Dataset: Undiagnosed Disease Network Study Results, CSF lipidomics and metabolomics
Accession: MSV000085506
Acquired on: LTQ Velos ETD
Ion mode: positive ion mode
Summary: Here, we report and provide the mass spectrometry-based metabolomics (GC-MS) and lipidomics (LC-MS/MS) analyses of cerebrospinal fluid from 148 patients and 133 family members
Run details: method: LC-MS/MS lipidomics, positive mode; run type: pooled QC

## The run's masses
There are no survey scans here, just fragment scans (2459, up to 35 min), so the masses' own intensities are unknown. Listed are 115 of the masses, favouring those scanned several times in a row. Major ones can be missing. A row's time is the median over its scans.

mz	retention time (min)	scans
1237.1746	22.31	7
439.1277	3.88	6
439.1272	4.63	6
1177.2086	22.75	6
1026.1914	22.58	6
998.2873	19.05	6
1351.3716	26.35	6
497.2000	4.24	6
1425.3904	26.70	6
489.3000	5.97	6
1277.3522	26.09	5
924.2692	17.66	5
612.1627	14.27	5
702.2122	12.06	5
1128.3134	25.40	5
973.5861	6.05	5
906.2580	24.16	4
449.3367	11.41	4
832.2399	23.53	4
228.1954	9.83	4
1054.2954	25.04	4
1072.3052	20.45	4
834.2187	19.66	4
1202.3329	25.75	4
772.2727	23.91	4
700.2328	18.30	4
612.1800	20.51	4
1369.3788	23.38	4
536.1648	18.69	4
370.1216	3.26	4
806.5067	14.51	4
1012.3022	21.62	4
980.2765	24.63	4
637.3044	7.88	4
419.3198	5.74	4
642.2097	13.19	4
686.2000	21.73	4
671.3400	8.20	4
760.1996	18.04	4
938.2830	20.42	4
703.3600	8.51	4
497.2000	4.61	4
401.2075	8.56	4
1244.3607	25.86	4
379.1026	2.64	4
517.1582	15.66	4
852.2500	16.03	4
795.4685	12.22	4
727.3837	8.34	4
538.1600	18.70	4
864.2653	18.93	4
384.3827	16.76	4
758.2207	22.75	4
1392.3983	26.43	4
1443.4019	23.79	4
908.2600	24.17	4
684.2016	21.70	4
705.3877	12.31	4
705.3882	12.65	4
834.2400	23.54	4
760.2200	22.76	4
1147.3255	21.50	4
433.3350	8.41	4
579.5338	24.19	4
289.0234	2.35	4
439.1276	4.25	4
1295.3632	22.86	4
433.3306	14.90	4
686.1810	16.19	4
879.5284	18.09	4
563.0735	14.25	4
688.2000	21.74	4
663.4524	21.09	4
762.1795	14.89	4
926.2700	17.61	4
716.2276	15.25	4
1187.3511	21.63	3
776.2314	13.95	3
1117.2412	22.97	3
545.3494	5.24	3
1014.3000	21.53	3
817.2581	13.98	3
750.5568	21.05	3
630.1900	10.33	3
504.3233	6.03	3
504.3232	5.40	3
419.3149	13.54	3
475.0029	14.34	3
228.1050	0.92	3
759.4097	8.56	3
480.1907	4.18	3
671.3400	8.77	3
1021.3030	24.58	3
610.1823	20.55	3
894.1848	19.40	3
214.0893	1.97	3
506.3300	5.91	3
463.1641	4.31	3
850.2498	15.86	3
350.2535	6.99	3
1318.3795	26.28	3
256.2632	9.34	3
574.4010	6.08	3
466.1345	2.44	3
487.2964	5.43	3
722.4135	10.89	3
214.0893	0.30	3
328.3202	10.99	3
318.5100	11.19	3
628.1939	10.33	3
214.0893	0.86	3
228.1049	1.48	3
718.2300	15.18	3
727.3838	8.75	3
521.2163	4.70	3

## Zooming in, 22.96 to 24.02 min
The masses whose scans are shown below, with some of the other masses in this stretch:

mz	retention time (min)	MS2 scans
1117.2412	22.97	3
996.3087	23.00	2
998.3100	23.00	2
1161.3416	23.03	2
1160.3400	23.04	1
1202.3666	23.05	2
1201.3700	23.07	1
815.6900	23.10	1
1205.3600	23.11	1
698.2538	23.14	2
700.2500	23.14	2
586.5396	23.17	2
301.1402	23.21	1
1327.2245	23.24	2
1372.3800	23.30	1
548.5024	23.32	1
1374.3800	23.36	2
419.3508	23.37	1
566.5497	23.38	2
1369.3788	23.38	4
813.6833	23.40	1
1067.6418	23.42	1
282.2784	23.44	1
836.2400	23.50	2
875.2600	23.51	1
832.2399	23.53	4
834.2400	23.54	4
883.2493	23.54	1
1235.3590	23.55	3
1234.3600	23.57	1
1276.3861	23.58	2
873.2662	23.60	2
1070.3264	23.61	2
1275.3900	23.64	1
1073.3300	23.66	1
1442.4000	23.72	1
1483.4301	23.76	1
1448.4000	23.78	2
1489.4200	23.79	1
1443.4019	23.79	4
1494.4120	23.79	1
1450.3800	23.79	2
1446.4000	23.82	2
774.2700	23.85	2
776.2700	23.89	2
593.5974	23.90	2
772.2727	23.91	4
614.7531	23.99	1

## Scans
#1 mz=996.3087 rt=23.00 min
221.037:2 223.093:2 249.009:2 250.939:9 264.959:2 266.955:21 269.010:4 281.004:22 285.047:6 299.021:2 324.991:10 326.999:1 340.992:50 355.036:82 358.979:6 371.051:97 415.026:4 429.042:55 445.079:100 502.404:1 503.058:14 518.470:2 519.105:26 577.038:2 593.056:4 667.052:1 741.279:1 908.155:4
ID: Likely siloxane background ion. A better scan would help confirm this. Confidence 0.93.

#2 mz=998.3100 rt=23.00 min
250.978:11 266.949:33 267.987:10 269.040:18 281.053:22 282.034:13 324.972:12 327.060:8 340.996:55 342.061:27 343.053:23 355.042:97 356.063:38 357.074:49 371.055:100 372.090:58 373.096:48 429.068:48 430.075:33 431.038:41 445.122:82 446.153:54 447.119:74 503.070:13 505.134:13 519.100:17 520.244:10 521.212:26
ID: Likely siloxane background ion. A better scan would help confirm this. Confidence 0.93.

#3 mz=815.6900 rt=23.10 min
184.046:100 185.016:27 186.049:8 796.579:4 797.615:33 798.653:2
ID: Tentative composition C47H94N2O6P+. What was isolated is the M+2 isotope of that ion.

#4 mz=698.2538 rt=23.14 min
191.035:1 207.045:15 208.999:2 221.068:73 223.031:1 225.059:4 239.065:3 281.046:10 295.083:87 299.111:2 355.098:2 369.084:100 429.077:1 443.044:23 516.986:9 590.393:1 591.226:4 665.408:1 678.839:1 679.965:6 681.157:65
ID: Likely siloxane background ion. A better scan would help confirm this. Confidence 0.93.

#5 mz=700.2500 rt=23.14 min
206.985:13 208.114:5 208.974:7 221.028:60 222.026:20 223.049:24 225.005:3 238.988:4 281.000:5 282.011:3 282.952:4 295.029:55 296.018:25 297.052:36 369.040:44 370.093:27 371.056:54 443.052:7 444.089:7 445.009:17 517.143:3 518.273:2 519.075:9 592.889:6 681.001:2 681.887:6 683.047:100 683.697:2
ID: Likely siloxane background ion. A better scan would help confirm this. Confidence 0.93.

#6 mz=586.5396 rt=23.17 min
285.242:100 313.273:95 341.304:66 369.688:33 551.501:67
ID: Fragments are those of a diacylglycerol. Mass fits DG 32:0, C35H68O5, as [M+NH4]+. Sum composition; the individual chains are not resolved.
Peak formulas, by exact mass: 285.242 = C17H33O3+; 313.273 = C19H37O3+; 341.304 = C21H41O3+; 551.501 = C35H67O4+

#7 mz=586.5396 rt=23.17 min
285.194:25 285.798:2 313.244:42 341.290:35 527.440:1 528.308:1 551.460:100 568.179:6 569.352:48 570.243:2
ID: Tentative composition C35H72NO5+. A better scan would help confirm this. Some main peaks are unassigned, so the spectrum may be mixed.

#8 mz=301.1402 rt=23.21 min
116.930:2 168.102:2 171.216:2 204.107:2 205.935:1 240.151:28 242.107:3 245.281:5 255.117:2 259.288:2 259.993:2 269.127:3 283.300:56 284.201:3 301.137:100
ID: Ion formula C16H22NaO4+; adduct and structure open. This ion alone may not settle the call.

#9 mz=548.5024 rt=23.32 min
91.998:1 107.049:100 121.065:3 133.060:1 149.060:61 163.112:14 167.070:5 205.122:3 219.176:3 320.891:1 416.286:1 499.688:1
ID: [M+NH4]+ of C35H62O3; probably Irganox 1076, CCCCCCCCCCCCCCCCCCOC(=O)CCc1cc(C(C)(C)C)c(O)c(C(C)(C)C)c1 or a near isomer. Confidence 0.81.
Peak formulas, by exact mass: 107.049 = C7H7O+; 149.060 = C9H9O2+; 163.112 = C11H15O+; 167.070 = C9H11O3+

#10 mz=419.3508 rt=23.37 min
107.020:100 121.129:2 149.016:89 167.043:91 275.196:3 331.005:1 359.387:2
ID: Tentative composition C27H47O3+. A better scan would help confirm this. Some main peaks are unassigned, so the spectrum may be mixed.

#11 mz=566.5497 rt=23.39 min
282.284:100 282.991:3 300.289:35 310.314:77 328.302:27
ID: Ion formula C36H72NO3+; adduct and structure open. Some main peaks are unassigned, so the spectrum may be mixed.

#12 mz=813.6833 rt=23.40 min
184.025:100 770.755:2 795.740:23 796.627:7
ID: Tentatively the lipid SM 42:2;O2 (C47H93N2O6P, [M+H]+). This ion alone may not settle the call. Confidence 0.64.

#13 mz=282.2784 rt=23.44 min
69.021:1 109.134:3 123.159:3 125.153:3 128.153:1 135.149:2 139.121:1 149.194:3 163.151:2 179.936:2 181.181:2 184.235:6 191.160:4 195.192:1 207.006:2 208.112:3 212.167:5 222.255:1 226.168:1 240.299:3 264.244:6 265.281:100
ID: Tentative composition C18H36NO+. A better scan would help confirm this.

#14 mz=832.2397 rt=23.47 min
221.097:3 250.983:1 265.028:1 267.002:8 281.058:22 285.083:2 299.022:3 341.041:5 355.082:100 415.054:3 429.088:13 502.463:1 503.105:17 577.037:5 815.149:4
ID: Likely siloxane background ion. A better scan would help confirm this. Confidence 0.93.

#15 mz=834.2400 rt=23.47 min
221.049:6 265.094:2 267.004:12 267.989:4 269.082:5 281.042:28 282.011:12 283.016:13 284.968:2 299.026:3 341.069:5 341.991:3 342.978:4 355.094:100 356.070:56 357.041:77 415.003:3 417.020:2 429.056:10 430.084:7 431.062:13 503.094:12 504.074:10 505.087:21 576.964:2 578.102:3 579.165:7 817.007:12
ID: Likely siloxane background ion. A better scan would help confirm this. Confidence 0.93.

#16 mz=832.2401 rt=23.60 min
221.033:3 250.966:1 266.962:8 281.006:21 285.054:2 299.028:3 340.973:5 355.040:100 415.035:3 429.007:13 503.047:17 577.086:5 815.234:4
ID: Likely siloxane background ion. A better scan would help confirm this. Confidence 0.93.

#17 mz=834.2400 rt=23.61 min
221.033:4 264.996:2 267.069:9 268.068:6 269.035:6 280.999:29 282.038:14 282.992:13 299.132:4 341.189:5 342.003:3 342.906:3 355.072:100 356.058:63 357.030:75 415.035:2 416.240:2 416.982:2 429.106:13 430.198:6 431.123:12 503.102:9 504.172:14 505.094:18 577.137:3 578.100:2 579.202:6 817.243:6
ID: Likely siloxane background ion. A better scan would help confirm this. Confidence 0.93.

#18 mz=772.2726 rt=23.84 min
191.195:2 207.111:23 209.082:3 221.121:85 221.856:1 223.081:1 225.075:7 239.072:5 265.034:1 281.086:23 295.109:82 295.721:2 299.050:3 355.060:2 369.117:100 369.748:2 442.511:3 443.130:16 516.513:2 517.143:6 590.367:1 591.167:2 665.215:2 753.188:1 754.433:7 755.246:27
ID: Likely siloxane background ion. A better scan would help confirm this. Confidence 0.93.

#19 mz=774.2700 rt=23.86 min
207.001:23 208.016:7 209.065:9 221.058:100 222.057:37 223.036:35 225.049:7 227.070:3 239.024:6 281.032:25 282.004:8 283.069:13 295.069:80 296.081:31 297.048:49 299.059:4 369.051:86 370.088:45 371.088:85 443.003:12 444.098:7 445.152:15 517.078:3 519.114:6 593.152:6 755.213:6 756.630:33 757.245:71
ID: Likely siloxane background ion. A better scan would help confirm this. Confidence 0.93.

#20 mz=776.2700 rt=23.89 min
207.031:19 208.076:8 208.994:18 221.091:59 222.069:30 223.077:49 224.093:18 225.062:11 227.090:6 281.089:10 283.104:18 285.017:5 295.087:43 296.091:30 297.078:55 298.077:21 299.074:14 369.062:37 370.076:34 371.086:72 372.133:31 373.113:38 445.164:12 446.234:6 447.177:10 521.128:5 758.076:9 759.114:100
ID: Likely siloxane background ion. A better scan would help confirm this. Confidence 0.93.

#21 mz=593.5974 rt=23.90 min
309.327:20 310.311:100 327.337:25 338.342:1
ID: [M+H]+ of C38H76N2O2; probably CCCCCCCCCCCCCCCCCC(=O)NCCNC(=O)CCCCCCCCCCCCCCCCC or a near isomer. Confidence 0.75.
Peak formulas, by exact mass: 309.327 = C20H41N2+; 310.311 = C20H40NO+; 327.337 = C20H43N2O+

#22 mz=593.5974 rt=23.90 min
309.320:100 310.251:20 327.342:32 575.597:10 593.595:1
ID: Tentative composition C38H77N2O2+. Some main peaks are unassigned, so the spectrum may be mixed.

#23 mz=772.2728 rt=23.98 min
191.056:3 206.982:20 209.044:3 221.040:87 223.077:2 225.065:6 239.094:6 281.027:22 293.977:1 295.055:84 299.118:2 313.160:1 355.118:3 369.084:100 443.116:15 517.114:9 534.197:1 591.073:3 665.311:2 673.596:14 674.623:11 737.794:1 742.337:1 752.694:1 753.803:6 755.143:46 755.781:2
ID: Likely siloxane background ion. A better scan would help confirm this. Confidence 0.93.

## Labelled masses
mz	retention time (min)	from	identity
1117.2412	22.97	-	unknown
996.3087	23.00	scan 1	probably a siloxane background ion
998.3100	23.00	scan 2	probably a siloxane background ion
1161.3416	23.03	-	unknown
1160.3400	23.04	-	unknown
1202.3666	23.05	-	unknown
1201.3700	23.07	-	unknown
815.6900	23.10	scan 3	perhaps an isotope peak of C47H94N2O6P+
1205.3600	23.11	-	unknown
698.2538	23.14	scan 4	probably a siloxane background ion
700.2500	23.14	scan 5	probably a siloxane background ion
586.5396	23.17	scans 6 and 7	DG 32:0, C35H68O5 [M+NH4]+
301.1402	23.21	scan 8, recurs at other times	probably C16H22NaO4+ (perhaps background, or a peak's tail)
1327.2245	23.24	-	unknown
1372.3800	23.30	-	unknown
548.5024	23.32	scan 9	likely Irganox 1076 or an isomer, C35H62O3 [M+NH4]+, usually a lab contaminant
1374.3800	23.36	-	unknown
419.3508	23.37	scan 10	tentatively C27H47O3+ (the spectrum may be mixed)
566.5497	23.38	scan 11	probably C36H72NO3+ (the spectrum may be mixed)
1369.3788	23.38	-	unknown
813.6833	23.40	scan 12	tentatively SM 42:2;O2, C47H93N2O6P [M+H]+
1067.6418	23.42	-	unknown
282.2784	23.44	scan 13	tentatively C18H36NO+
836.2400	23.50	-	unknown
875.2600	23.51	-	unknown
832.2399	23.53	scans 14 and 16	probably a siloxane background ion
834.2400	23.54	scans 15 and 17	probably a siloxane background ion
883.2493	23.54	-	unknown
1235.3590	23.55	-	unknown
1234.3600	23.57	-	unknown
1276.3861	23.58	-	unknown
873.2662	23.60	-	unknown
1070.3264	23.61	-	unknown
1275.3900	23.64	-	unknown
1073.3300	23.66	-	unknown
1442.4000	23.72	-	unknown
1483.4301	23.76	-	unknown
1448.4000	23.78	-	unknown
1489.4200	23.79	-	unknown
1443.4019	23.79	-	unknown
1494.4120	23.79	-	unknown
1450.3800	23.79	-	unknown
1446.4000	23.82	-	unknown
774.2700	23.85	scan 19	probably a siloxane background ion
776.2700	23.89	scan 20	probably a siloxane background ion
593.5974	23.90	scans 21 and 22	likely CCCCCCCCCCCCCCCCCC(=O)NCCNC(=O)CCCCCCCCCCCCCCCCC or an isomer, C38H76N2O2 [M+H]+, usually a lab contaminant
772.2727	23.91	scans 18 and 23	probably a siloxane background ion
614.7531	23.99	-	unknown